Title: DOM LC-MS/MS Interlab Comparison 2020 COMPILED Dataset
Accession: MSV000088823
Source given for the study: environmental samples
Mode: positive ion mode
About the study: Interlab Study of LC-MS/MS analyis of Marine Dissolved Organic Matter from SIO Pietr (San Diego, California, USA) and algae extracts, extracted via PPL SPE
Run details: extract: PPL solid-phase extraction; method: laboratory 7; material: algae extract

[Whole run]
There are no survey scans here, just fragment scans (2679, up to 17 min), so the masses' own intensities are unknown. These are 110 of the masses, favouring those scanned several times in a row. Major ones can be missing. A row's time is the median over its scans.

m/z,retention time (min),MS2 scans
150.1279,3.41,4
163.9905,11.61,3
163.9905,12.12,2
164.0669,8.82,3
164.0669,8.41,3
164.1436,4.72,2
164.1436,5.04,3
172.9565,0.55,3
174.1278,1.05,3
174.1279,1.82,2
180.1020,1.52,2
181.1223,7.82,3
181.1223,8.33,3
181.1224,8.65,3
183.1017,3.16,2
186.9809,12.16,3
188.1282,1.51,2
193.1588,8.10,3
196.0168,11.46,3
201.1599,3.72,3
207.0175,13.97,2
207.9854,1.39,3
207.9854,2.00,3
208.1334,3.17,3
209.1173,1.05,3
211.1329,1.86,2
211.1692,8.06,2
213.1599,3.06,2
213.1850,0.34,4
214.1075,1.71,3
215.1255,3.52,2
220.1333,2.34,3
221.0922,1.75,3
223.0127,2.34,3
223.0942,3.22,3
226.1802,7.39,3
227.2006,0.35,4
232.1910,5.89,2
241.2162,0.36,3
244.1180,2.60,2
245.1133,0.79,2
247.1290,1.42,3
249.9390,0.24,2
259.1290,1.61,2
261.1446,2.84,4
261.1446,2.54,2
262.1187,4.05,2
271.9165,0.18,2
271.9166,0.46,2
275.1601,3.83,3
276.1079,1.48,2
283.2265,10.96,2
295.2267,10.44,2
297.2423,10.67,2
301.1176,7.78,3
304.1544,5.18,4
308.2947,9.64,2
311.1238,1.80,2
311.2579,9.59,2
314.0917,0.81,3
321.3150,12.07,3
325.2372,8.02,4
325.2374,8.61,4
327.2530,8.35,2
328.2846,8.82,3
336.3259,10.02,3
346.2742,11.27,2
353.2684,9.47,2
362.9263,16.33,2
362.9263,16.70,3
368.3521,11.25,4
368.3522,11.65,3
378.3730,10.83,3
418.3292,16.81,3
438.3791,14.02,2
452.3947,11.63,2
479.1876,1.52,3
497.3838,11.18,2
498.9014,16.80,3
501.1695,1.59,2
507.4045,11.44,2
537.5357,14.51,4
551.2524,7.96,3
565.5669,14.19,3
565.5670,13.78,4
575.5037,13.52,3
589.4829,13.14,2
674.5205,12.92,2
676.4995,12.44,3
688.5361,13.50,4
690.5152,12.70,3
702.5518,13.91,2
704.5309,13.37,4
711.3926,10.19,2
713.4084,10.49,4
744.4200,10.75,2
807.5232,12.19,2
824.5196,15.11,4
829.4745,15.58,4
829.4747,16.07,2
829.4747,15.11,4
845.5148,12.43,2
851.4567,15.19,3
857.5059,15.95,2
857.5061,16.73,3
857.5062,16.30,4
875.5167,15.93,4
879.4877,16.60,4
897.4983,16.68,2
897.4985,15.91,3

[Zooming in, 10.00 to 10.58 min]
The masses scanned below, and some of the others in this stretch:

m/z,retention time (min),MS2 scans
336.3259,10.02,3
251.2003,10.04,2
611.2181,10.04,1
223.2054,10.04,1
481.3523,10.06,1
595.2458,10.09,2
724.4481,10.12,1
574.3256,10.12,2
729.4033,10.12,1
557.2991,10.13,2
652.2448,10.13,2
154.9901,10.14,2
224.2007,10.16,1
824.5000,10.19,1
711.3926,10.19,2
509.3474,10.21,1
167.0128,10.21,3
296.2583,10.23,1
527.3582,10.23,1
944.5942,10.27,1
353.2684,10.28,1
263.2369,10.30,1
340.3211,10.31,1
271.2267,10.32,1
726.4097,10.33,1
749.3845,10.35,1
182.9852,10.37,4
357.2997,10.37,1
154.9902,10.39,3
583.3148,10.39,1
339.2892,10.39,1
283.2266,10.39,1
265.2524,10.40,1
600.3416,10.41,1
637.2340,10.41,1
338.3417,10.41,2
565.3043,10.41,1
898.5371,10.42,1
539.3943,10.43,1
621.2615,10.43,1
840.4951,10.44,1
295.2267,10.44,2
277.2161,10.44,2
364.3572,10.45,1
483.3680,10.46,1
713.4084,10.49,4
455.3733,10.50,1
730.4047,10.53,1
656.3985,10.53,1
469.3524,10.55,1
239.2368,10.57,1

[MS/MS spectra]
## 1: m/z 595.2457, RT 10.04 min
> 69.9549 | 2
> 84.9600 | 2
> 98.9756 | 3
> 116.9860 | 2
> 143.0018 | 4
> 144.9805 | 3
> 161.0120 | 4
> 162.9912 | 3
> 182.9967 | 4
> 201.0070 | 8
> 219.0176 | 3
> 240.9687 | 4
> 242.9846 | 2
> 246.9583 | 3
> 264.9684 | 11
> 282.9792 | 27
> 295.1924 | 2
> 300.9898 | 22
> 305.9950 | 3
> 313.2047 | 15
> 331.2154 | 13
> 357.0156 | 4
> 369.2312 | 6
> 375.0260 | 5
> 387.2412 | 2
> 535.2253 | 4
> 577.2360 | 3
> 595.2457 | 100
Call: Losses from the precursor: H2O to 577.2360, C2H4O2 to 535.2253. No confident formula. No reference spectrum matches.

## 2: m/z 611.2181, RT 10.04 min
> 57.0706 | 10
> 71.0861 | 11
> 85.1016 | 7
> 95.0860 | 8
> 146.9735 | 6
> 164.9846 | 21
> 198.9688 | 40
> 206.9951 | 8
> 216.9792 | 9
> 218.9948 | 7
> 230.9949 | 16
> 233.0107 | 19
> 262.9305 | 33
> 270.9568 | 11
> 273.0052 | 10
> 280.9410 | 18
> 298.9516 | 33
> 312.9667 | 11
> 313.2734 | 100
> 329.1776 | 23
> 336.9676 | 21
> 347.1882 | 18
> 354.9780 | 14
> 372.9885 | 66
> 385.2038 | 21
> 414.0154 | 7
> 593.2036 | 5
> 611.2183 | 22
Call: Small ions: 95.0860 C7H11+, 85.1016 C6H13+, 71.0861 C5H11+. No confident formula. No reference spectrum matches.

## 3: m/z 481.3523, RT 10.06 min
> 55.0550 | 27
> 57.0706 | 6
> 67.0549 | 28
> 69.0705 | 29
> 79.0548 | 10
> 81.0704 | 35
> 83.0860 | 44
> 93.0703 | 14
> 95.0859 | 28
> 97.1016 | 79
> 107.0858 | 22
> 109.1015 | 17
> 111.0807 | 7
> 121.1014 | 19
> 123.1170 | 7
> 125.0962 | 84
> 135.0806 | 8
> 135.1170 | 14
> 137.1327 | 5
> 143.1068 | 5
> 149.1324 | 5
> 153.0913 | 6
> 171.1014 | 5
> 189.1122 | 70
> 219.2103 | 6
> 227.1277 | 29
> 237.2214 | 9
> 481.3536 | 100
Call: Ion formula probably C28H49O6+. Estimated probability 0.81.
Peaks: 481.3536: C28H49O6+ (precursor) | 237.2214: C16H29O+ | 227.1277: C12H19O4+ | 189.1122: C9H17O4+ | 171.1014: C9H15O3+ | 153.0913: C9H13O2+ | 149.1324: C11H17+ | 143.1068: C8H15O2+ | 137.1327: C10H17+ | 135.1170: C10H15+ | 135.0806: C9H11O+ | 125.0962: C8H13O+ | 123.1170: C9H15+ | 121.1014: C9H13+ | 111.0807: C7H11O+ | 109.1015: C8H13+ | 107.0858: C8H11+ | 97.1016: C7H13+ | 95.0859: C7H11+ | 93.0703: C7H9+ | 83.0860: C6H11+ | 81.0704: C6H9+ | 79.0548: C6H7+ | 69.0705: C5H9+ | 67.0549: C5H7+ | 57.0706: C4H9+ | 55.0550: C4H7+

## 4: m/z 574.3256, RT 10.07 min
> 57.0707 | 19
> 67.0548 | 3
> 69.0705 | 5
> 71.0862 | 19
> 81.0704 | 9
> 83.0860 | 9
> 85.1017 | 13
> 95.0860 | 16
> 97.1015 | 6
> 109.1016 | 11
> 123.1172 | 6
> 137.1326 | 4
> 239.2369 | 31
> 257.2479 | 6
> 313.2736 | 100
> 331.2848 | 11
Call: Tentatively the lipid SQMG 16:0 (C25H48O11S, [M+NH4]+). Estimated probability 0.58.
Peaks: 331.2848: C19H39O4+ | 313.2736: C19H37O3+ | 257.2479: C16H33O2+ | 239.2369: C16H31O+ | 123.1172: C9H15+ | 109.1016: C8H13+ | 97.1015: C7H13+ | 95.0860: C7H11+ | 85.1017: C6H13+ | 83.0860: C6H11+ | 81.0704: C6H9+ | 71.0862: C5H11+ | 69.0705: C5H9+ | 57.0707: C4H9+

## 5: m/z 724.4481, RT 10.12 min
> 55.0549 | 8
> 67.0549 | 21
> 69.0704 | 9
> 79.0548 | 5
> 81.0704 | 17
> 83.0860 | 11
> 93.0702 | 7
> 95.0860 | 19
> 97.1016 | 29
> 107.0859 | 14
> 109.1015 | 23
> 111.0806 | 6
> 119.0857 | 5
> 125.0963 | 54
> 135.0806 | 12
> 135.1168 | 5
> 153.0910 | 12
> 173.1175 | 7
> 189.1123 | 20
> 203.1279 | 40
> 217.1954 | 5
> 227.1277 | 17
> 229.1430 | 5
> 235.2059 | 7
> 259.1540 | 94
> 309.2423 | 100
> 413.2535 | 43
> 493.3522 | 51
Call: Ion formula probably C32H70NO14S+. A better scan would help confirm this. Estimated probability 0.58.
Candidates for C32H66O14S [M+NH4]+, with the chance of each: 0.35 CCCCCCCCCCCCOCCOCCOCCOCCOCCOCCOCCOCCOCCOCCOS(=O)(=O)O | 0.65 something else
Peaks: 309.2423: C19H33O3+ | 259.1540: C13H23O5+ | 235.2059: C16H27O+ | 227.1277: C12H19O4+ | 217.1954: C16H25+ | 203.1279: C10H19O4+ | 189.1123: C9H17O4+ | 173.1175: C9H17O3+ | 153.0910: C9H13O2+ | 135.1168: C10H15+ | 135.0806: C9H11O+ | 125.0963: C8H13O+ | 119.0857: C9H11+ | 111.0806: C7H11O+ | 109.1015: C8H13+ | 107.0859: C8H11+ | 97.1016: C7H13+ | 95.0860: C7H11+ | 93.0702: C7H9+ | 83.0860: C6H11+ | 81.0704: C6H9+ | 79.0548: C6H7+ | 69.0704: C5H9+ | 67.0549: C5H7+ | 55.0549: C4H7+

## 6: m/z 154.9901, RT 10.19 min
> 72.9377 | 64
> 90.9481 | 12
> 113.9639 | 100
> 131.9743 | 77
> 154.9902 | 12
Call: Reads as inorganic or metal-containing ion. Estimated probability 0.80.

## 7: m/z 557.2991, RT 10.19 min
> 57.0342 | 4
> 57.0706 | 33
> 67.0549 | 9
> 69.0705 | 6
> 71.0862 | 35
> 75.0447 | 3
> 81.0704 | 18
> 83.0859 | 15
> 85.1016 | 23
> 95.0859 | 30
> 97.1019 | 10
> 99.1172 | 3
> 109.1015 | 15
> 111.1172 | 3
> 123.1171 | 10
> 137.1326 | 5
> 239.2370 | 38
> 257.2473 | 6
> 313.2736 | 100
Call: Elutes with scan 4, and together they fit one molecule, C25H48O11S, as [M+NH4]+ there and [M+H]+ here. Likely the lipid SQMG 16:0 (C25H48O11S, [M+H]+). Estimated probability 0.73.
Peaks: 313.2736: C19H37O3+ | 257.2473: C16H33O2+ | 239.2370: C16H31O+ | 137.1326: C10H17+ | 123.1171: C9H15+ | 109.1015: C8H13+ | 97.1019: C7H13+ | 95.0859: C7H11+ | 85.1016: C6H13+ | 83.0859: C6H11+ | 81.0704: C6H9+ | 71.0862: C5H11+ | 69.0705: C5H9+ | 67.0549: C5H7+ | 57.0706: C4H9+

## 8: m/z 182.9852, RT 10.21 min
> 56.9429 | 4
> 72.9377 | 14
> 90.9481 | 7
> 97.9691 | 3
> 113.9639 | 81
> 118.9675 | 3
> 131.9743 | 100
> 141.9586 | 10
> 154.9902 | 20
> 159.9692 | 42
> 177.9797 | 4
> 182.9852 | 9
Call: Reads as inorganic or metal-containing ion. Estimated probability 0.80.

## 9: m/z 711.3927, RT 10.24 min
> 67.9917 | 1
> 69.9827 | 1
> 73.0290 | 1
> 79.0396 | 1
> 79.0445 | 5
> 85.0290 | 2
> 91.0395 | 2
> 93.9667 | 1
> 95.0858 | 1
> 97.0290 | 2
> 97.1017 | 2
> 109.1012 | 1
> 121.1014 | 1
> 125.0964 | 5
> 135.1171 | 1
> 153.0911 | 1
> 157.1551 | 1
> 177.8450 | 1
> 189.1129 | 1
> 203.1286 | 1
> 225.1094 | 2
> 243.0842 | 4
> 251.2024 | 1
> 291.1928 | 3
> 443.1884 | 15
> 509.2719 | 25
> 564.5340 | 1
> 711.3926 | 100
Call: C35H60NaO13+; most likely C35H60O13 as [M+Na]+. No structure assigned. A better scan would help confirm this. Estimated probability 0.84.
Peaks: 711.3926: C35H60NaO13+ (precursor) | 509.2719: C25H42NaO9+ | 243.0842: C9H16NaO6+ | 225.1094: C10H18NaO4+ | 203.1286: C10H19O4+ | 189.1129: C9H17O4+ | 153.0911: C9H13O2+ | 135.1171: C10H15+ | 125.0964: C8H13O+ | 121.1014: C9H13+ | 97.1017: C7H13+ | 97.0290: C5H5O2+ | 91.0395: C3H7O3+ | 85.0290: C4H5O2+ | 79.0396: C2H7O3+ | 73.0290: C3H5O2+

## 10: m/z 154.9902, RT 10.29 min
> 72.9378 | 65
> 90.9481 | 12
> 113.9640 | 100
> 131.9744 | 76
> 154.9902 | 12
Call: Reads as inorganic or metal-containing ion. Estimated probability 0.80.

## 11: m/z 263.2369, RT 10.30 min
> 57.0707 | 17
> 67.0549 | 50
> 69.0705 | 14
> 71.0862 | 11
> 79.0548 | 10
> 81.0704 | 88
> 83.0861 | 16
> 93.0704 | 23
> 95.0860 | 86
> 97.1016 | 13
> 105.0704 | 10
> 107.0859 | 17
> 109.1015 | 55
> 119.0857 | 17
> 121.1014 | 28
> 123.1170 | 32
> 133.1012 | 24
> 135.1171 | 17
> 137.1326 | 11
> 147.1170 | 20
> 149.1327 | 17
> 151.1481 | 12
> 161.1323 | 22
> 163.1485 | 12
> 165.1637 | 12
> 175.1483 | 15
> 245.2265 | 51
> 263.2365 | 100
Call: Ion formula C18H31O+; adduct and structure open. Estimated probability 1.00.
Peaks: 263.2365: C18H31O+ (precursor) | 245.2265: C18H29+ | 175.1483: C13H19+ | 165.1637: C12H21+ | 163.1485: C12H19+ | 161.1323: C12H17+ | 151.1481: C11H19+ | 149.1327: C11H17+ | 147.1170: C11H15+ | 137.1326: C10H17+ | 135.1171: C10H15+ | 133.1012: C10H13+ | 123.1170: C9H15+ | 121.1014: C9H13+ | 119.0857: C9H11+ | 109.1015: C8H13+ | 107.0859: C8H11+ | 105.0704: C8H9+ | 97.1016: C7H13+ | 95.0860: C7H11+ | 93.0704: C7H9+ | 83.0861: C6H11+ | 81.0704: C6H9+ | 79.0548: C6H7+ | 71.0862: C5H11+ | 69.0705: C5H9+ | 67.0549: C5H7+ | 57.0707: C4H9+

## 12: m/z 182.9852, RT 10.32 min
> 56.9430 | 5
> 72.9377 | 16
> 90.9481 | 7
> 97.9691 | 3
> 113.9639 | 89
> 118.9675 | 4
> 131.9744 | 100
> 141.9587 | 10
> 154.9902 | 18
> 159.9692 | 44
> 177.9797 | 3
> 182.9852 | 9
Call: Reads as inorganic or metal-containing ion. Estimated probability 0.80.

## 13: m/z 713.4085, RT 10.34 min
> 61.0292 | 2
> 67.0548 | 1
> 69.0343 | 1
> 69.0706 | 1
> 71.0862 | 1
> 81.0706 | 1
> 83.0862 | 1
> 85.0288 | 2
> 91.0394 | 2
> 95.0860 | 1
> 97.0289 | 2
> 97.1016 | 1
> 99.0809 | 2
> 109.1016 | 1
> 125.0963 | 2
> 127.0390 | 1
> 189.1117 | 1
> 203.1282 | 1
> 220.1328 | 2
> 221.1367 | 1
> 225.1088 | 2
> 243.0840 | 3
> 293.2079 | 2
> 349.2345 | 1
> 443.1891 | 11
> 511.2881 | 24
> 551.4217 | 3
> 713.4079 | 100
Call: C35H62NaO13+; most likely C35H62O13 as [M+Na]+. No structure assigned. Estimated probability 0.80.
Peaks: 713.4079: C35H62NaO13+ (precursor) | 511.2881: C25H44NaO9+ | 443.1891: C19H32NaO10+ | 243.0840: C9H16NaO6+ | 203.1282: C10H19O4+ | 127.0390: C6H7O3+ | 125.0963: C8H13O+ | 109.1016: C8H13+ | 99.0809: C6H11O+ | 97.1016: C7H13+ | 97.0289: C5H5O2+ | 95.0860: C7H11+ | 91.0394: C3H7O3+ | 85.0288: C4H5O2+ | 83.0862: C6H11+ | 71.0862: C5H11+ | 69.0706: C5H9+ | 69.0343: C4H5O+ | 61.0292: C2H5O2+

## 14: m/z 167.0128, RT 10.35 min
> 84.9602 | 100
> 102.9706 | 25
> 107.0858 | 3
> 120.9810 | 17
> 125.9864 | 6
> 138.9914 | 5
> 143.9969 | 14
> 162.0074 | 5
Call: Reads as inorganic or metal-containing ion. Estimated probability 0.80.

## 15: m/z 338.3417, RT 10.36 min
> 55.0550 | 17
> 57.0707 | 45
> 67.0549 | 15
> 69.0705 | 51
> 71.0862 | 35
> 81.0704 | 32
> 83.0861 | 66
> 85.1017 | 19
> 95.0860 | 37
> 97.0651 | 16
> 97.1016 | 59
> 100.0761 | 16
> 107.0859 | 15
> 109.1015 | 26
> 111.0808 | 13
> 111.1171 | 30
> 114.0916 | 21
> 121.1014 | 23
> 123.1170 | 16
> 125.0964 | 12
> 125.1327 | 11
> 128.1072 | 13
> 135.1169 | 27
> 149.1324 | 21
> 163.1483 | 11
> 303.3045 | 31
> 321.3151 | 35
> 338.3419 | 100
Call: C22H44NO+; most likely C22H43NO as [M+H]+. No structure assigned. Estimated probability 0.95.
Peaks: 338.3419: C22H44NO+ (precursor) | 321.3151: C22H41O+ | 303.3045: C22H39+ | 163.1483: C12H19+ | 149.1324: C11H17+ | 135.1169: C10H15+ | 128.1072: C7H14NO+ | 125.1327: C9H17+ | 125.0964: C8H13O+ | 123.1170: C9H15+ | 121.1014: C9H13+ | 114.0916: C6H12NO+ | 111.1171: C8H15+ | 111.0808: C7H11O+ | 109.1015: C8H13+ | 107.0859: C8H11+ | 100.0761: C5H10NO+ | 97.1016: C7H13+ | 97.0651: C6H9O+ | 95.0860: C7H11+ | 85.1017: C6H13+ | 83.0861: C6H11+ | 81.0704: C6H9+ | 71.0862: C5H11+ | 69.0705: C5H9+ | 67.0549: C5H7+ | 57.0707: C4H9+ | 55.0550: C4H7+

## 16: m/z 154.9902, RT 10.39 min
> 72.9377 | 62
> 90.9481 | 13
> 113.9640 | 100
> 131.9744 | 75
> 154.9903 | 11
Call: Reads as inorganic or metal-containing ion. Estimated probability 0.80.

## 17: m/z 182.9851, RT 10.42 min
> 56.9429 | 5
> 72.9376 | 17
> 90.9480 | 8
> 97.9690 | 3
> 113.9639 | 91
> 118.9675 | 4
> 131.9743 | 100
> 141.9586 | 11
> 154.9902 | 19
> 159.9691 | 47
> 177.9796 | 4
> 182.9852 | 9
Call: Reads as inorganic or metal-containing ion. Estimated probability 0.80.

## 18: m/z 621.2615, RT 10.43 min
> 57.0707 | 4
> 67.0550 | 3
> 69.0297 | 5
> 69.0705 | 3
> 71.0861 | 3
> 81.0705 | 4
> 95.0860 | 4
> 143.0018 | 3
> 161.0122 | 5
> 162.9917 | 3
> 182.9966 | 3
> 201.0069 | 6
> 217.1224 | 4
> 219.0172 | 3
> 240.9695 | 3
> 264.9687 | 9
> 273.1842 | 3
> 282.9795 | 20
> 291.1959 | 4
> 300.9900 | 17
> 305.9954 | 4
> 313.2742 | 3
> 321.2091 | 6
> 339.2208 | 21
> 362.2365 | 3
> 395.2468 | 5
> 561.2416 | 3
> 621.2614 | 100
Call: Losses from the precursor: C2H4O2 to 561.2416. Small ions: 95.0860 C7H11+, 81.0705 C6H9+, 71.0861 C5H11+, 69.0705 C5H9+. No confident formula. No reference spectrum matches.

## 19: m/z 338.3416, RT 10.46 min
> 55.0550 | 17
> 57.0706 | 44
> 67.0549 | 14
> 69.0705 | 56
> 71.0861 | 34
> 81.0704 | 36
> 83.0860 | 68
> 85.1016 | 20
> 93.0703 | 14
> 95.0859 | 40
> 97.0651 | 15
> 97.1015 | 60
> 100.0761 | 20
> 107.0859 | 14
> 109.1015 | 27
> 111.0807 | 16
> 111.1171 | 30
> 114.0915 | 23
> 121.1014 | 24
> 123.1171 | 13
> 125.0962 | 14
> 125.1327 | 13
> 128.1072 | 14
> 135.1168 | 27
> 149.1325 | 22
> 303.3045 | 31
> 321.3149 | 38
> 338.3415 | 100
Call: C22H44NO+; most likely C22H43NO as [M+H]+. No structure assigned. Estimated probability 0.95.
Peaks: 338.3415: C22H44NO+ (precursor) | 303.3045: C22H39+ | 149.1325: C11H17+ | 135.1168: C10H15+ | 128.1072: C7H14NO+ | 125.1327: C9H17+ | 125.0962: C8H13O+ | 123.1171: C9H15+ | 121.1014: C9H13+ | 114.0915: C6H12NO+ | 111.1171: C8H15+ | 111.0807: C7H11O+ | 109.1015: C8H13+ | 107.0859: C8H11+ | 100.0761: C5H10NO+ | 97.1015: C7H13+ | 97.0651: C6H9O+ | 95.0859: C7H11+ | 93.0703: C7H9+ | 85.1016: C6H13+ | 83.0860: C6H11+ | 81.0704: C6H9+ | 71.0861: C5H11+ | 69.0705: C5H9+ | 67.0549: C5H7+ | 57.0706: C4H9+ | 55.0550: C4H7+

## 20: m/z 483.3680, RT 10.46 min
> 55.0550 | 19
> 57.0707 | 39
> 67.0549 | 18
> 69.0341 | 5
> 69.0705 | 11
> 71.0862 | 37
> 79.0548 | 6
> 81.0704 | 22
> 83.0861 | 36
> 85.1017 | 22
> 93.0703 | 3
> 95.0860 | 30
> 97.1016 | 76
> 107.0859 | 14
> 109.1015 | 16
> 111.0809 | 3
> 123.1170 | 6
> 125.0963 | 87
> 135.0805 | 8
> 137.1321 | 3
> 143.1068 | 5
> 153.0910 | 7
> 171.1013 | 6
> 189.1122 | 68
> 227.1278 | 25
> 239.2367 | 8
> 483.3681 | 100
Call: Formula candidates: C28H51O6+ 0.86. The first would be C28H50O6 as [M+H]+. Under C28H51O6+: assigned product ions: 239.2367 C16H31O+, 227.1278 C12H19O4+, 189.1122 C9H17O4+, 171.1013 C9H15O3+, 153.0910 C9H13O2+, 143.1068 C8H15O2+, 135.0805 C9H11O+, 125.0963 C8H13O+, 123.1170 C9H15+, 109.1015 C8H13+, 107.0859 C8H11+, 97.1016 C7H13+, 95.0860 C7H11+, 85.1017 C6H13+, 83.0861 C6H11+, 81.0704 C6H9+, 79.0548 C6H7+, 71.0862 C5H11+, 69.0705 C5H9+, 69.0341 C4H5O+, 67.0549 C5H7+, 57.0707 C4H9+, 55.0550 C4H7+. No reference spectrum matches.

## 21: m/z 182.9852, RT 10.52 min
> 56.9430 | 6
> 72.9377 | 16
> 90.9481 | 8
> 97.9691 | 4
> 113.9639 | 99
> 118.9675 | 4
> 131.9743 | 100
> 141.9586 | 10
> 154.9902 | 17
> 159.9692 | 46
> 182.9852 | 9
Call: Reads as inorganic or metal-containing ion. Estimated probability 0.80.

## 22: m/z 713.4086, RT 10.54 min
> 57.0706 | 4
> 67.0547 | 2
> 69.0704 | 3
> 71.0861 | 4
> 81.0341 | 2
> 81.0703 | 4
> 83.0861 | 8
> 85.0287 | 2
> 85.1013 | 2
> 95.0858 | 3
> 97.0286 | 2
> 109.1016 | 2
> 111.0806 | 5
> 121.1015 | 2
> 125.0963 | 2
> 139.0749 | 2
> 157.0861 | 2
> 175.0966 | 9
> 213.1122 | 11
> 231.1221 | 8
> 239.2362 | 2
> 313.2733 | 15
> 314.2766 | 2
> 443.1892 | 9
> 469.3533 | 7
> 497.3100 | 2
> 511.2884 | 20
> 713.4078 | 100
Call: C35H62NaO13+; most likely C35H62O13 as [M+Na]+. No structure assigned. A better scan would help confirm this. Estimated probability 0.73.
Peaks: 713.4078: C35H62NaO13+ (precursor) | 511.2884: C25H44NaO9+ | 497.3100: C25H46NaO8+ | 469.3533: C27H49O6+ | 443.1892: C19H32NaO10+ | 213.1122: C11H17O4+ | 175.0966: C8H15O4+ | 157.0861: C8H13O3+ | 139.0749: C8H11O2+ | 125.0963: C8H13O+ | 121.1015: C9H13+ | 111.0806: C7H11O+ | 109.1016: C8H13+ | 97.0286: C5H5O2+ | 95.0858: C7H11+ | 85.1013: C6H13+ | 85.0287: C4H5O2+ | 83.0861: C6H11+ | 81.0703: C6H9+ | 81.0341: C5H5O+ | 71.0861: C5H11+ | 69.0704: C5H9+ | 67.0547: C5H7+ | 57.0706: C4H9+

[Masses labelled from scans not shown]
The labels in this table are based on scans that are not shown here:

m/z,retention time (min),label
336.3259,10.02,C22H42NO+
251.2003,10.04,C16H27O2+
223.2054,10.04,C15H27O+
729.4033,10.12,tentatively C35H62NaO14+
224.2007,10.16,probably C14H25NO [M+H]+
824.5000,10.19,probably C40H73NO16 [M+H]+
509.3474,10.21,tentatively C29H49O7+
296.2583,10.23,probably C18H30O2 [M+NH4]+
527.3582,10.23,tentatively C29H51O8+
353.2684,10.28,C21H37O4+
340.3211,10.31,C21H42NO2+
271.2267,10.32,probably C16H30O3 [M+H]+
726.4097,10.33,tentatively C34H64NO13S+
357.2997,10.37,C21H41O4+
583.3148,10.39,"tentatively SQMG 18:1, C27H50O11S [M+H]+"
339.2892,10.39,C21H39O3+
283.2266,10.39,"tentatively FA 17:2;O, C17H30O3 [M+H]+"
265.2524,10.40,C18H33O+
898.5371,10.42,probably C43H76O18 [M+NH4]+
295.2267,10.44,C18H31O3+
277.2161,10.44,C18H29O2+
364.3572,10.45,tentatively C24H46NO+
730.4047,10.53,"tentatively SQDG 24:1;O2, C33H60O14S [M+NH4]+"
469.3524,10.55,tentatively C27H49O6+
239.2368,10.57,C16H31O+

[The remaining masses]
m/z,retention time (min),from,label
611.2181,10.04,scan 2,unassigned
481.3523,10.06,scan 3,tentatively C28H49O6+
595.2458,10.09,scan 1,unassigned
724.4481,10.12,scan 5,tentatively C32H70NO14S+
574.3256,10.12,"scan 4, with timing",probably [M+NH4]+ of the molecule that gives 557.2991 (likely SQMG 16:0)
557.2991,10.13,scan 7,"likely SQMG 16:0, C25H48O11S [M+H]+"
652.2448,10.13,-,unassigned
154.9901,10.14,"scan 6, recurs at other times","probably an inorganic or metal-containing ion (perhaps background, or a peak's tail)"
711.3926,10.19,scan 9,probably C35H60O13 [M+Na]+
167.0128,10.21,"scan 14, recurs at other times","probably an inorganic or metal-containing ion (perhaps background, or a peak's tail)"
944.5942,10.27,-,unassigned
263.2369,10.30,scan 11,C18H31O+
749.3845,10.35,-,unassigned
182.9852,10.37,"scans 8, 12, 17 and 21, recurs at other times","probably an inorganic or metal-containing ion (perhaps background, or a peak's tail)"
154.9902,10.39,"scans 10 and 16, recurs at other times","probably an inorganic or metal-containing ion (perhaps background, or a peak's tail)"
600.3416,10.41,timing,probably [M+NH4]+ of the molecule that gives 583.3148 (tentatively SQMG 18:1)
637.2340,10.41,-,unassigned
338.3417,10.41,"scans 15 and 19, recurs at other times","probably C22H43NO [M+H]+ (perhaps background, or a peak's tail)"
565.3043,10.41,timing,probably [M+H-H2O]+ of the molecule that gives 583.3148 (tentatively SQMG 18:1)
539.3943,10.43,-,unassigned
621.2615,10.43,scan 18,unassigned
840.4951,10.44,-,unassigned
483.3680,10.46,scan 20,unassigned
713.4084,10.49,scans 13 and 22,probably C35H62O13 [M+Na]+
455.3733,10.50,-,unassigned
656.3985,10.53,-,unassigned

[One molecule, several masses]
- At 10.13 min, 2 masses probably come from one molecule, likely SQMG 16:0 (C25H48O11S): 557.2991 [M+H]+ and 574.3256 [M+NH4]+.
- At 10.39 min, 3 masses probably come from one molecule, tentatively SQMG 18:1 (C27H50O11S): 583.3148 [M+H]+, 600.3416 [M+NH4]+ and 565.3043 [M+H-H2O]+.